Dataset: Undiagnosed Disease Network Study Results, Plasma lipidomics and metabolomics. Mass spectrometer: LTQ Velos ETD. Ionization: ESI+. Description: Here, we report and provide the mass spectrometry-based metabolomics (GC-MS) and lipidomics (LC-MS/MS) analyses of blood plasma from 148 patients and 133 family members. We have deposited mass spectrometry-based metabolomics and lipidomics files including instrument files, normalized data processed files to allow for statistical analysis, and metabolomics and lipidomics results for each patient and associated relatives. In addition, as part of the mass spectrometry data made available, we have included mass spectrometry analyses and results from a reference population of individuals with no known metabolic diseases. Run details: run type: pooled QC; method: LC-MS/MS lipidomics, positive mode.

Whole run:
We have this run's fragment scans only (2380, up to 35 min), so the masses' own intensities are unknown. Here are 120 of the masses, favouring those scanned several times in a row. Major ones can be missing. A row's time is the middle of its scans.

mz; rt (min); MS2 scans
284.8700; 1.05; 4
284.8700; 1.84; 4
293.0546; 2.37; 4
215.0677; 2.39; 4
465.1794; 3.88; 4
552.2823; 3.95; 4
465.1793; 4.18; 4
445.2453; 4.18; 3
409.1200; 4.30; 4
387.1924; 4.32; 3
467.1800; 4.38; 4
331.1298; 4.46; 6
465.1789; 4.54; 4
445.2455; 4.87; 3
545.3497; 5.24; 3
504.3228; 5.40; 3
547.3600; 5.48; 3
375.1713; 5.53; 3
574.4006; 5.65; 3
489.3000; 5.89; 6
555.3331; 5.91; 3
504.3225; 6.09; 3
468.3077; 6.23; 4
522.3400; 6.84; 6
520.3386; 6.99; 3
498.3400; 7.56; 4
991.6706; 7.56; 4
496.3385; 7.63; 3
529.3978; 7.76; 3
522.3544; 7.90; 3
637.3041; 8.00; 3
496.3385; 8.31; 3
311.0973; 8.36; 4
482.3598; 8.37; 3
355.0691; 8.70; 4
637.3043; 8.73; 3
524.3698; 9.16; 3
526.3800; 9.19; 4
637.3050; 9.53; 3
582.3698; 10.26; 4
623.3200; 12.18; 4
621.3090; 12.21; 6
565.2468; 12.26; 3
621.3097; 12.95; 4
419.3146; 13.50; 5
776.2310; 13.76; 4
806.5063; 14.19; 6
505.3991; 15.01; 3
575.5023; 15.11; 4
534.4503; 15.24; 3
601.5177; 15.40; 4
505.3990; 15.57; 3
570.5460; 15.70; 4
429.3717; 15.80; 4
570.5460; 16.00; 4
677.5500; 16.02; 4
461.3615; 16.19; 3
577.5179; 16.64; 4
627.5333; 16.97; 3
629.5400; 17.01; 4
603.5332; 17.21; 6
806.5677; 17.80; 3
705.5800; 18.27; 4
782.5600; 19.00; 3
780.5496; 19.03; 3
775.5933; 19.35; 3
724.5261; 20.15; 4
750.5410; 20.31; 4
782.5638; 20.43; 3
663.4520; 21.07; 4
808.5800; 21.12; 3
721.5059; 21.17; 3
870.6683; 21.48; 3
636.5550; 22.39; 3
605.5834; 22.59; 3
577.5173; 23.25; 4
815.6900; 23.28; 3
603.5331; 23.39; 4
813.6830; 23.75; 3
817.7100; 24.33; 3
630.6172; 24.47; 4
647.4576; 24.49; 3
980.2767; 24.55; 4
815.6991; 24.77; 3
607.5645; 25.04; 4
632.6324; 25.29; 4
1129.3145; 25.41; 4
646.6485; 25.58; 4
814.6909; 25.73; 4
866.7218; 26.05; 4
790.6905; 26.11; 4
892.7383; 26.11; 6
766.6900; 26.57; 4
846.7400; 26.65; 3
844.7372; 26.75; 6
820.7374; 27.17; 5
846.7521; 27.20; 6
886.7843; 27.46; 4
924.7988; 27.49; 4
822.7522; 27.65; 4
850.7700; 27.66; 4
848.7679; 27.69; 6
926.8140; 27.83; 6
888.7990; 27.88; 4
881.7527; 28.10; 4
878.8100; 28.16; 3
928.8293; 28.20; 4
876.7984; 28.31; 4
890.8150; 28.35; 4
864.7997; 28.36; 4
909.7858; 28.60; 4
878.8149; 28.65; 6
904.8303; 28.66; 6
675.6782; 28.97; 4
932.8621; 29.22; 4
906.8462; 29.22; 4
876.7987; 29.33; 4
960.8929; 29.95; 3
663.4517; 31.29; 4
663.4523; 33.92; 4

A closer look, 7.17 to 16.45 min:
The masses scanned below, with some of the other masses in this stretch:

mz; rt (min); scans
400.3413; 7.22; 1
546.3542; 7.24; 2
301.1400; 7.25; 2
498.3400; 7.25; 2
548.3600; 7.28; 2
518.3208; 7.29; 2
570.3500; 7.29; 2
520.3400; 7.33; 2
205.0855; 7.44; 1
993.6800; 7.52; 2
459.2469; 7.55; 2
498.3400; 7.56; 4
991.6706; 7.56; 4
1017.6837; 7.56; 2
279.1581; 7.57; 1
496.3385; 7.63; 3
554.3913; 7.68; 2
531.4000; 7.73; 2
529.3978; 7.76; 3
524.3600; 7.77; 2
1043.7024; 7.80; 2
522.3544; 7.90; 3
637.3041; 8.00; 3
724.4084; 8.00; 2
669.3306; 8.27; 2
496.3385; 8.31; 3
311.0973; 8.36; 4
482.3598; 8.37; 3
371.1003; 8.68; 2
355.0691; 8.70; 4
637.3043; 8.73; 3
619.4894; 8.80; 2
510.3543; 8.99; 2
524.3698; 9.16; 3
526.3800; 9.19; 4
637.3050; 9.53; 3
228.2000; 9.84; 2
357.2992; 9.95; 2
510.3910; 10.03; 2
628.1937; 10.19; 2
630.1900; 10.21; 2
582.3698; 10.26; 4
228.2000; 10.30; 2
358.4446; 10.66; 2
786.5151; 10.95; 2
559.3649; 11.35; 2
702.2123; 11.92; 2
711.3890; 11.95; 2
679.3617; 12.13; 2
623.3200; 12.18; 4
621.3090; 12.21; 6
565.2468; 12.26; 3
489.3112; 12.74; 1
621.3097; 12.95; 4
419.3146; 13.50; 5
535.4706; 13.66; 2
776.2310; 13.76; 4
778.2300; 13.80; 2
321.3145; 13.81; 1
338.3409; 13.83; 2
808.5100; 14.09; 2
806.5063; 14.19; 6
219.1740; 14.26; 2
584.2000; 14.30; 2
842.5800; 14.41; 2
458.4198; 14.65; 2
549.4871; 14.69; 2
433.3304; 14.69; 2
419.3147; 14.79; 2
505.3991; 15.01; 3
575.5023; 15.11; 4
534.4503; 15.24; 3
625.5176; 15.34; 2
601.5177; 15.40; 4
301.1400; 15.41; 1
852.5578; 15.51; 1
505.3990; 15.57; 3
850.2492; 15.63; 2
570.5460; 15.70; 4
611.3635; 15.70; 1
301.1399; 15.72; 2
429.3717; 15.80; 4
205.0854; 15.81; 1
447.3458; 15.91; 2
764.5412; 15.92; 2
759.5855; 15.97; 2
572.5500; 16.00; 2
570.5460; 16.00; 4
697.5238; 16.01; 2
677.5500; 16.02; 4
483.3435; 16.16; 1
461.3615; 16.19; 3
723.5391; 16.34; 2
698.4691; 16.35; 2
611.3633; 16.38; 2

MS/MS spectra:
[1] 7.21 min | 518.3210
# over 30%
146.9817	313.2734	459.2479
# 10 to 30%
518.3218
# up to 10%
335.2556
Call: Tentatively the lipid LPC 16:0 (C24H50NO7P, [M+Na]+).
Peaks: 518.3218 precursor | 459.2479 C21H41NaO7P+ (C3H9N lost) | 313.2734 C19H37O3+ | 146.9817 C2H5NaO4P+

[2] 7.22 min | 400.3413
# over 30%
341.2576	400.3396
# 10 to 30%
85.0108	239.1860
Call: Ion formula C23H46NO4+; adduct and structure open. A better scan would help confirm this.

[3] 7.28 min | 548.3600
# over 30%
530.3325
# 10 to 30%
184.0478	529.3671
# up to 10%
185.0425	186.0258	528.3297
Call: Tentative composition C28H53NO7P+. What was isolated is the M+2 isotope of that ion.

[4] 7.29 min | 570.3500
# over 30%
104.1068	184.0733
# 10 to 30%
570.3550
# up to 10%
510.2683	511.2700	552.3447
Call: Ranked ion formulas (unconfirmed): C30H49N3NaO6+ 0.23. Fragments with one fitting formula: 104.1068 C5H14NO+. Possible markers: 104.1068 (choline).

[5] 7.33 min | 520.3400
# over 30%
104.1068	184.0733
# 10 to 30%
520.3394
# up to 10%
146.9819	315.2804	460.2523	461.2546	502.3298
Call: C26H51NO7P+; most likely C26H50NO7P as [M+H]+. No structure assigned. Likely class: Glycerophospholipids.
Peaks: 520.3394 precursor | 502.3298 C26H49NO6P+ (H2O lost) | 184.0733 C5H15NO4P+ | 104.1068 C5H14NO+

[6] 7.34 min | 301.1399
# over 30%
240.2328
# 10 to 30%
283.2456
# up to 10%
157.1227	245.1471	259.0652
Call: Ion formula C16H22NaO4+; adduct and structure open. This ion alone may not settle the call.

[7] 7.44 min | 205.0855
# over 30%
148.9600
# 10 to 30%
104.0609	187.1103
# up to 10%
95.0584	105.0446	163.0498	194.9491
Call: Tentative composition C12H13O3+. A better scan would help confirm this. Much of the strong signal is not assigned to this ion.

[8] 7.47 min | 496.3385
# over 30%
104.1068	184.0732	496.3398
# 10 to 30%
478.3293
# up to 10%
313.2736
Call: Level 3: LPC 16:0 | C24H50NO7P | [M+H]+.
Peaks: 496.3398 precursor | 478.3293 C24H49NO6P+ (H2O lost) | 184.0732 C5H15NO4P+ | 104.1068 C5H14NO+

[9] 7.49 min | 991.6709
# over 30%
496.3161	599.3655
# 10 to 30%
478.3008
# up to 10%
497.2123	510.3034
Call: Elutes with scan 8, and together they fit one molecule, C24H50NO7P, as [M+H]+ there and [2M+H]+ here. That would make the ion C48H101N2O14P2+.

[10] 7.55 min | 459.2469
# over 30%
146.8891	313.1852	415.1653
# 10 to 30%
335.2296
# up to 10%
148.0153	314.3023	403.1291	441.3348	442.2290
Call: Tentative composition C21H41NaO7P+. A better scan would help confirm this.

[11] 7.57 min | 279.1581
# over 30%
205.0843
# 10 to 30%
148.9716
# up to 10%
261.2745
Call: Ion formula C16H23O4+; adduct and structure open. A better scan would help confirm this.

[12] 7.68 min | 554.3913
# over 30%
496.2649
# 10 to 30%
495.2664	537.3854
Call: Tentative composition C26H57N3O7P+. A better scan would help confirm this. Much of the strong signal is not assigned to this ion.

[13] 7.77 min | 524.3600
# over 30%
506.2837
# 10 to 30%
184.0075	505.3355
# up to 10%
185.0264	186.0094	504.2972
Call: Tentative composition C26H53NO7P+. What was isolated is the M+2 isotope of that ion.

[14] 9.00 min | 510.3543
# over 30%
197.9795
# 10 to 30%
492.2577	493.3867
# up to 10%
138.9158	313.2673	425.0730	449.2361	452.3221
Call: Tentative composition C25H53NO7P+.

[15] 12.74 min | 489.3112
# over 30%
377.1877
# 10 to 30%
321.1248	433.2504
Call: C29H46O4P+; most likely C29H45O4P as [M+H]+. No structure assigned.
Candidates for C29H45O4P [M+H]+, with the chance of each: bis(2,4-ditert-butylphenyl) methyl phosphate, COP(=O)(Oc1ccc(C(C)(C)C)cc1C(C)(C)C)Oc1ccc(C(C)(C)C)cc1C(C)(C)C (0.37) | not listed (0.63)
Peaks: 433.2504 C25H38O4P+ (C4H8 lost) | 377.1877 C21H30O4P+ | 321.1248 C17H22O4P+

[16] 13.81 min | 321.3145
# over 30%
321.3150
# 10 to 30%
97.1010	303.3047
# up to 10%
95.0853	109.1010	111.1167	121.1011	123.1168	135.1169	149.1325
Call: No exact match. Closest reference: Lactobacillic acid, CCCCCCC1CC1CCCCCCCCCC(=O)O ([M+H-H2O]+ 279.2682), shifted by +42.0470 (+C3H6). 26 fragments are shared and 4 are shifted. Ion formula C22H41O+.
Peaks: 321.3150 precursor | 303.3047 C22H39+ (H2O lost) | 149.1325 C11H17+ | 135.1169 C10H15+ | 123.1168 C9H15+ | 121.1011 C9H13+ | 111.1167 C8H15+ | 109.1010 C8H13+ | 97.1010 C7H13+ | 95.0853 C7H11+

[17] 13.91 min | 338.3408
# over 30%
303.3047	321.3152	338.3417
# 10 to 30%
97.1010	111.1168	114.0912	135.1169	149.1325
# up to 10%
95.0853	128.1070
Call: C22H43NO, seen as [M+H]+: FA 22:1 amide. Belongs to fatty acid amide.
Peaks: 338.3417 precursor | 321.3152 C22H41O+ (NH3 lost) | 303.3047 C22H39+ (H2O + NH3 lost) | 149.1325 C11H17+ | 135.1169 C10H15+ | 128.1070 C7H14NO+ | 114.0912 C6H12NO+ | 111.1168 C8H15+ | 97.1010 C7H13+

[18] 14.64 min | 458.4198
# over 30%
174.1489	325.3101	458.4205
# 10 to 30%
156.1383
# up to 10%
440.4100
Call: C27H56NO4+; most likely C27H55NO4 as [M+H]+. No structure assigned. Likely class: Fatty Acyls.
Candidates for C27H55NO4 [M+H]+, with the chance of each: CCCCCCCCCCCCCCCCCC(=O)OC(C)CN(CC(C)O)CC(C)O (in silico) (0.10) | not listed (0.90)
Peaks: 458.4205 precursor | 440.4100 C27H54NO3+ (H2O lost) | 325.3101 C21H41O2+ | 174.1489 C9H20NO2+ | 156.1383 C9H18NO+

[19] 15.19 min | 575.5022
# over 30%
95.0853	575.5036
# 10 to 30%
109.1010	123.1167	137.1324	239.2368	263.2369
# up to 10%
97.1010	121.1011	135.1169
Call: Ion formula C37H67O4+; adduct and structure open. Likely class: Glycerolipids.
Peaks: 575.5036 precursor | 263.2369 C18H31O+ | 239.2368 C16H31O+ | 137.1324 C10H17+ | 135.1169 C10H15+ | 123.1167 C9H15+ | 121.1011 C9H13+ | 109.1010 C8H13+ | 97.1010 C7H13+ | 95.0853 C7H11+

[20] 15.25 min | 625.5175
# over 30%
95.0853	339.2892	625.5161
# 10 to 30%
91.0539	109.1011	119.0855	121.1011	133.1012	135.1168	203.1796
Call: C41H69O4+; most likely C41H70O5 as [M+H-H2O]+. No structure assigned. Likely class: Glycerolipids.
Peaks: 625.5161 precursor | 339.2892 C21H39O3+ | 203.1796 C15H23+ | 135.1168 C10H15+ | 133.1012 C10H13+ | 121.1011 C9H13+ | 119.0855 C9H11+ | 109.1011 C8H13+ | 95.0853 C7H11+ | 91.0539 C7H7+

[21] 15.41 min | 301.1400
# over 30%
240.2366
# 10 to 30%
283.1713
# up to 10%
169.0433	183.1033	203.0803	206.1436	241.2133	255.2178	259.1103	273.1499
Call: Tentative composition C16H22NaO4+. This ion alone may not settle the call.

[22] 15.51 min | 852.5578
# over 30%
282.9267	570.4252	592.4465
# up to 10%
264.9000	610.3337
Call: Tentative composition C43H83NO13P+. This ion alone may not settle the call. Much of the strong signal is not assigned to this ion.

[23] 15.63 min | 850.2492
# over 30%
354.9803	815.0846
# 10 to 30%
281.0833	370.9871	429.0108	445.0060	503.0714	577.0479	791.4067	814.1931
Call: Reads as siloxane background ion. A better scan would help confirm this.

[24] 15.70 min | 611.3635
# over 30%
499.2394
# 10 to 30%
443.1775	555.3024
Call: Tentative composition C40H52O3P+. Likely class: Benzene and substituted derivatives.
Candidates for C40H51O3P [M+H]+, with the chance of each: CC(C)(C)c1ccc(OP(Oc2ccc(-c3ccccc3)cc2)Oc2ccc(C(C)(C)C)cc2C(C)(C)C)c(C(C)(C)C)c1 (in silico) (0.10) | not listed (0.90)
Peaks: 555.3024 C36H44O3P+ (C4H8 lost) | 499.2394 C32H36O3P+ | 443.1775 C28H28O3P+

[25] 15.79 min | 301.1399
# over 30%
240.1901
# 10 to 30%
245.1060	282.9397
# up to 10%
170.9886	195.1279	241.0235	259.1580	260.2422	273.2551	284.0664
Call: Tentative composition C16H22NaO4+. A better scan would help confirm this.

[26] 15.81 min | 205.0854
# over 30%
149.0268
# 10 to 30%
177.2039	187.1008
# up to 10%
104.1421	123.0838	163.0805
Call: C12H13O3+; most likely C12H12O3 as [M+H]+. No structure assigned. Much of the strong signal is not assigned to this ion.

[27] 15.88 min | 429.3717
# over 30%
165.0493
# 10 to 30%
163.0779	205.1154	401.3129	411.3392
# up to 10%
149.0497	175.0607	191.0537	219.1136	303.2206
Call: Ion formula C29H49O2+; adduct and structure open. A better scan would help confirm this. Much of the strong signal is not assigned to this ion.

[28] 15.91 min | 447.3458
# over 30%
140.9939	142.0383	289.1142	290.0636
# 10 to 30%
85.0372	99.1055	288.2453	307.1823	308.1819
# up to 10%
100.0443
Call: Tentative composition C28H47O4+. A better scan would help confirm this. Much of the strong signal is not assigned to this ion.

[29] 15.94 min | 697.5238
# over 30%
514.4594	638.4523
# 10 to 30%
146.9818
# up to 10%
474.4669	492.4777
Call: [M+Na]+ of SM 32:1;O2, C37H75N2O6P.
Peaks: 638.4523 C34H66NNaO6P+ (C3H9N lost) | 514.4594 C32H61NNaO2+ | 146.9818 C2H5NaO4P+

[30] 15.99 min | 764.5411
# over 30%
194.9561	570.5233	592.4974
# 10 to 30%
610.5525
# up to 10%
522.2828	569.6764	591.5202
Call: Tentative composition C40H79NO10P+. A better scan would help confirm this.
Peaks: 592.4974 C37H69O3P+• | 570.5233 C38H68NO2+ | 194.9561 C3H2NO7P+•

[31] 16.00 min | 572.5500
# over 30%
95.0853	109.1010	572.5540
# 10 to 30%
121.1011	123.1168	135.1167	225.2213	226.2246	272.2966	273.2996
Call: Fragments with one fitting formula: 135.1167 C10H15+, 123.1168 C9H15+, 121.1011 C9H13+, 109.1010 C8H13+, 95.0853 C7H11+.

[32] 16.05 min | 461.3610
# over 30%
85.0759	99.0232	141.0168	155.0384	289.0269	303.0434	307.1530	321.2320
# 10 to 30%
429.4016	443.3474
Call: Ion formula C29H49O4+; adduct and structure open. A better scan would help confirm this. Much of the strong signal is not assigned to this ion.

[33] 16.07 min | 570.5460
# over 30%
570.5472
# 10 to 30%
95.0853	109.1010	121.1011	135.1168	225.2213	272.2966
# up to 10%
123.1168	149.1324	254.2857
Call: Fragments with one fitting formula: 149.1324 C11H17+, 135.1168 C10H15+, 123.1168 C9H15+, 121.1011 C9H13+, 109.1010 C8H13+, 95.0853 C7H11+.

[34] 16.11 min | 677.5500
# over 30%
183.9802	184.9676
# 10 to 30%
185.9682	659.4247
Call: Reads as inorganic or metal-containing ion. A better scan would help confirm this.

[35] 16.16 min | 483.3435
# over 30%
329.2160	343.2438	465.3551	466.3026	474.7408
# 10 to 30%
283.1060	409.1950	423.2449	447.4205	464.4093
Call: Tentative composition C29H48NaO4+. This ion alone may not settle the call.

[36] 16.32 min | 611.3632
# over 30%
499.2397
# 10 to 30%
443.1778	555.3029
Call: Tentative composition C40H52O3P+. Likely class: Benzene and substituted derivatives.
Candidates for C40H51O3P [M+H]+, with the chance of each: CC(C)(C)c1ccc(OP(Oc2ccc(-c3ccccc3)cc2)Oc2ccc(C(C)(C)C)cc2C(C)(C)C)c(C(C)(C)C)c1 (in silico) (0.10) | not listed (0.90)
Peaks: 555.3029 C36H44O3P+ (C4H8 lost) | 499.2397 C32H36O3P+ | 443.1778 C28H28O3P+

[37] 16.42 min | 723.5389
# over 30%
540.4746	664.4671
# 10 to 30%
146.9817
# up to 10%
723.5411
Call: Tentatively the lipid SM 34:2;O2 (C39H77N2O6P, [M+Na]+).
Peaks: 723.5411 precursor | 664.4671 C36H68NNaO6P+ (C3H9N lost) | 540.4746 C34H63NNaO2+ | 146.9817 C2H5NaO4P+

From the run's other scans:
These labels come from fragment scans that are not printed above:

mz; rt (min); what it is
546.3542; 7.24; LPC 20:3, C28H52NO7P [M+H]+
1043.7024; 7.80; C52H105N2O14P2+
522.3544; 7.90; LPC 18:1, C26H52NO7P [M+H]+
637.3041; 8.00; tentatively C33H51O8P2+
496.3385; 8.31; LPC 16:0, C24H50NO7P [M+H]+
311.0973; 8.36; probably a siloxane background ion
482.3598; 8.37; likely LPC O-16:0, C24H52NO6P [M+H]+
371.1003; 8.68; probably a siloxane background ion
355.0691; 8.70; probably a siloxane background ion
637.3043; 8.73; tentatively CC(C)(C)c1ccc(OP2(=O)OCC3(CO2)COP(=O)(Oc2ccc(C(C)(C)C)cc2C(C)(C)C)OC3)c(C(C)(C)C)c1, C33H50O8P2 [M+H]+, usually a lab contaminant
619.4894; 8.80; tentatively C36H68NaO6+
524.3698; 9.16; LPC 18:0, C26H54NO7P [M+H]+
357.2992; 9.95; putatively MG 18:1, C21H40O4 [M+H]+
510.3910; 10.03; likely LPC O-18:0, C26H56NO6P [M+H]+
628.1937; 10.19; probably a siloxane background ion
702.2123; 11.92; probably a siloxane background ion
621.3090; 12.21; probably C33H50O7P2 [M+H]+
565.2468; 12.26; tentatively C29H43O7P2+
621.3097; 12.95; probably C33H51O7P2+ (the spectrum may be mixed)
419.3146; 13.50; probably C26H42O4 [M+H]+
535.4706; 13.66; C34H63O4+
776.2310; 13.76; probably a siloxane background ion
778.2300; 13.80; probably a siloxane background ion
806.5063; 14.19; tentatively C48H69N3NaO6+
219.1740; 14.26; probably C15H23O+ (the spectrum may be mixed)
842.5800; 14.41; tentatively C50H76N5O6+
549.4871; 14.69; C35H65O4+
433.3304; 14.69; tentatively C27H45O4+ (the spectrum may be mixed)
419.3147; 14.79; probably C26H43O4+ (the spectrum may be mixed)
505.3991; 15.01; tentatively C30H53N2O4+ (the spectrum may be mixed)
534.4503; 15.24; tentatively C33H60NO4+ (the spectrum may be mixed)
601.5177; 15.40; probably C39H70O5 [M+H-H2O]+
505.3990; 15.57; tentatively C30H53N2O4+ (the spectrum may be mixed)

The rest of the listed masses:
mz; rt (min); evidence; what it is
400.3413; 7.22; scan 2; probably C23H46NO4+
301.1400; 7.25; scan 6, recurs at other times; probably C16H22NaO4+ (perhaps background, or a peak's tail)
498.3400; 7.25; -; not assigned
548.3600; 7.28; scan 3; perhaps an isotope peak of C28H53NO7P+
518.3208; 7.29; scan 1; tentatively LPC 16:0, C24H50NO7P [M+Na]+
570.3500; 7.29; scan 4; not assigned
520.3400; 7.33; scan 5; probably C26H50NO7P [M+H]+
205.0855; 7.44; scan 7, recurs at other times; tentatively C12H13O3+ (the spectrum may be mixed) (perhaps background, or a peak's tail)
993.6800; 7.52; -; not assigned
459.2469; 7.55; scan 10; tentatively C21H41NaO7P+
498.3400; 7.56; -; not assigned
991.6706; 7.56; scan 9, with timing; probably [2M+H]+ of the molecule that gives 496.3385 (LPC 16:0)
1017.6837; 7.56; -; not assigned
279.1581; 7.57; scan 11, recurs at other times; probably C16H23O4+ (perhaps background, or a peak's tail)
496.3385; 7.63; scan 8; LPC 16:0, C24H50NO7P [M+H]+
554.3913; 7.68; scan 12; tentatively C26H57N3O7P+ (the spectrum may be mixed)
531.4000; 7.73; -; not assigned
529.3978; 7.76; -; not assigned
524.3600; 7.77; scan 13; perhaps an isotope peak of C26H53NO7P+
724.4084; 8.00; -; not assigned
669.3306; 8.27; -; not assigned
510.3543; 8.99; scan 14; tentatively C25H53NO7P+
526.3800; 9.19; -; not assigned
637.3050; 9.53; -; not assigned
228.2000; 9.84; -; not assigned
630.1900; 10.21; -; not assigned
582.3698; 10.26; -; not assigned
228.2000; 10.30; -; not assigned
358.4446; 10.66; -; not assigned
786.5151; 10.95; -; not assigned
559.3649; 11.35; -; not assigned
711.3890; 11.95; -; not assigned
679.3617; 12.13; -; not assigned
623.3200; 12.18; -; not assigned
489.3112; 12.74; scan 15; probably C29H45O4P [M+H]+
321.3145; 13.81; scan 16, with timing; probably [M+H-NH3]+ of the molecule that gives 338.3409 (putatively FA 22:1 amide), usually a lab contaminant
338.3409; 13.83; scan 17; putatively FA 22:1 amide, C22H43NO [M+H]+, usually a lab contaminant
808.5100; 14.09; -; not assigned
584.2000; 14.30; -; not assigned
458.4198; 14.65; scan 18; probably C27H55NO4 [M+H]+
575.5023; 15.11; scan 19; C37H67O4+
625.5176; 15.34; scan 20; probably C41H70O5 [M+H-H2O]+
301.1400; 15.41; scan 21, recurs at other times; tentatively C16H22NaO4+ (perhaps background, or a peak's tail)
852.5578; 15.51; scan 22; tentatively C43H83NO13P+ (the spectrum may be mixed)
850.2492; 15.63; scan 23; probably a siloxane background ion
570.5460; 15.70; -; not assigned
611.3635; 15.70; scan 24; tentatively C40H52O3P+
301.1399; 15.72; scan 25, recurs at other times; tentatively C16H22NaO4+ (perhaps background, or a peak's tail)
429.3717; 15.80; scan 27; probably C29H49O2+ (the spectrum may be mixed)
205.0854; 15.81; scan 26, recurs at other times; probably C12H12O3 [M+H]+ (the spectrum may be mixed) (perhaps background, or a peak's tail)
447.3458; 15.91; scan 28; tentatively C28H47O4+ (the spectrum may be mixed)
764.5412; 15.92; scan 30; tentatively C40H79NO10P+
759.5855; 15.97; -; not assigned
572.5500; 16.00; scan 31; not assigned
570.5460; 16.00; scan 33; not assigned
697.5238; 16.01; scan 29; SM 32:1;O2, C37H75N2O6P [M+Na]+
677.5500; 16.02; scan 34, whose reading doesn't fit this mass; not assigned
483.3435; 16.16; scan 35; tentatively C29H48NaO4+
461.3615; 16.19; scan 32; probably C29H49O4+ (the spectrum may be mixed)
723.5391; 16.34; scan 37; tentatively SM 34:2;O2, C39H77N2O6P [M+Na]+
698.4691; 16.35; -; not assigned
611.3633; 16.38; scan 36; tentatively C40H52O3P+

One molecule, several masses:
- At 7.63 min, 2 masses probably come from one molecule, LPC 16:0 (C24H50NO7P): 496.3385 [M+H]+ and 991.6706 [2M+H]+.
- At 13.83 min, 2 masses probably come from one molecule, putatively FA 22:1 amide (C22H43NO), usually a lab contaminant: 338.3409 [M+H]+ and 321.3145 [M+H-NH3]+.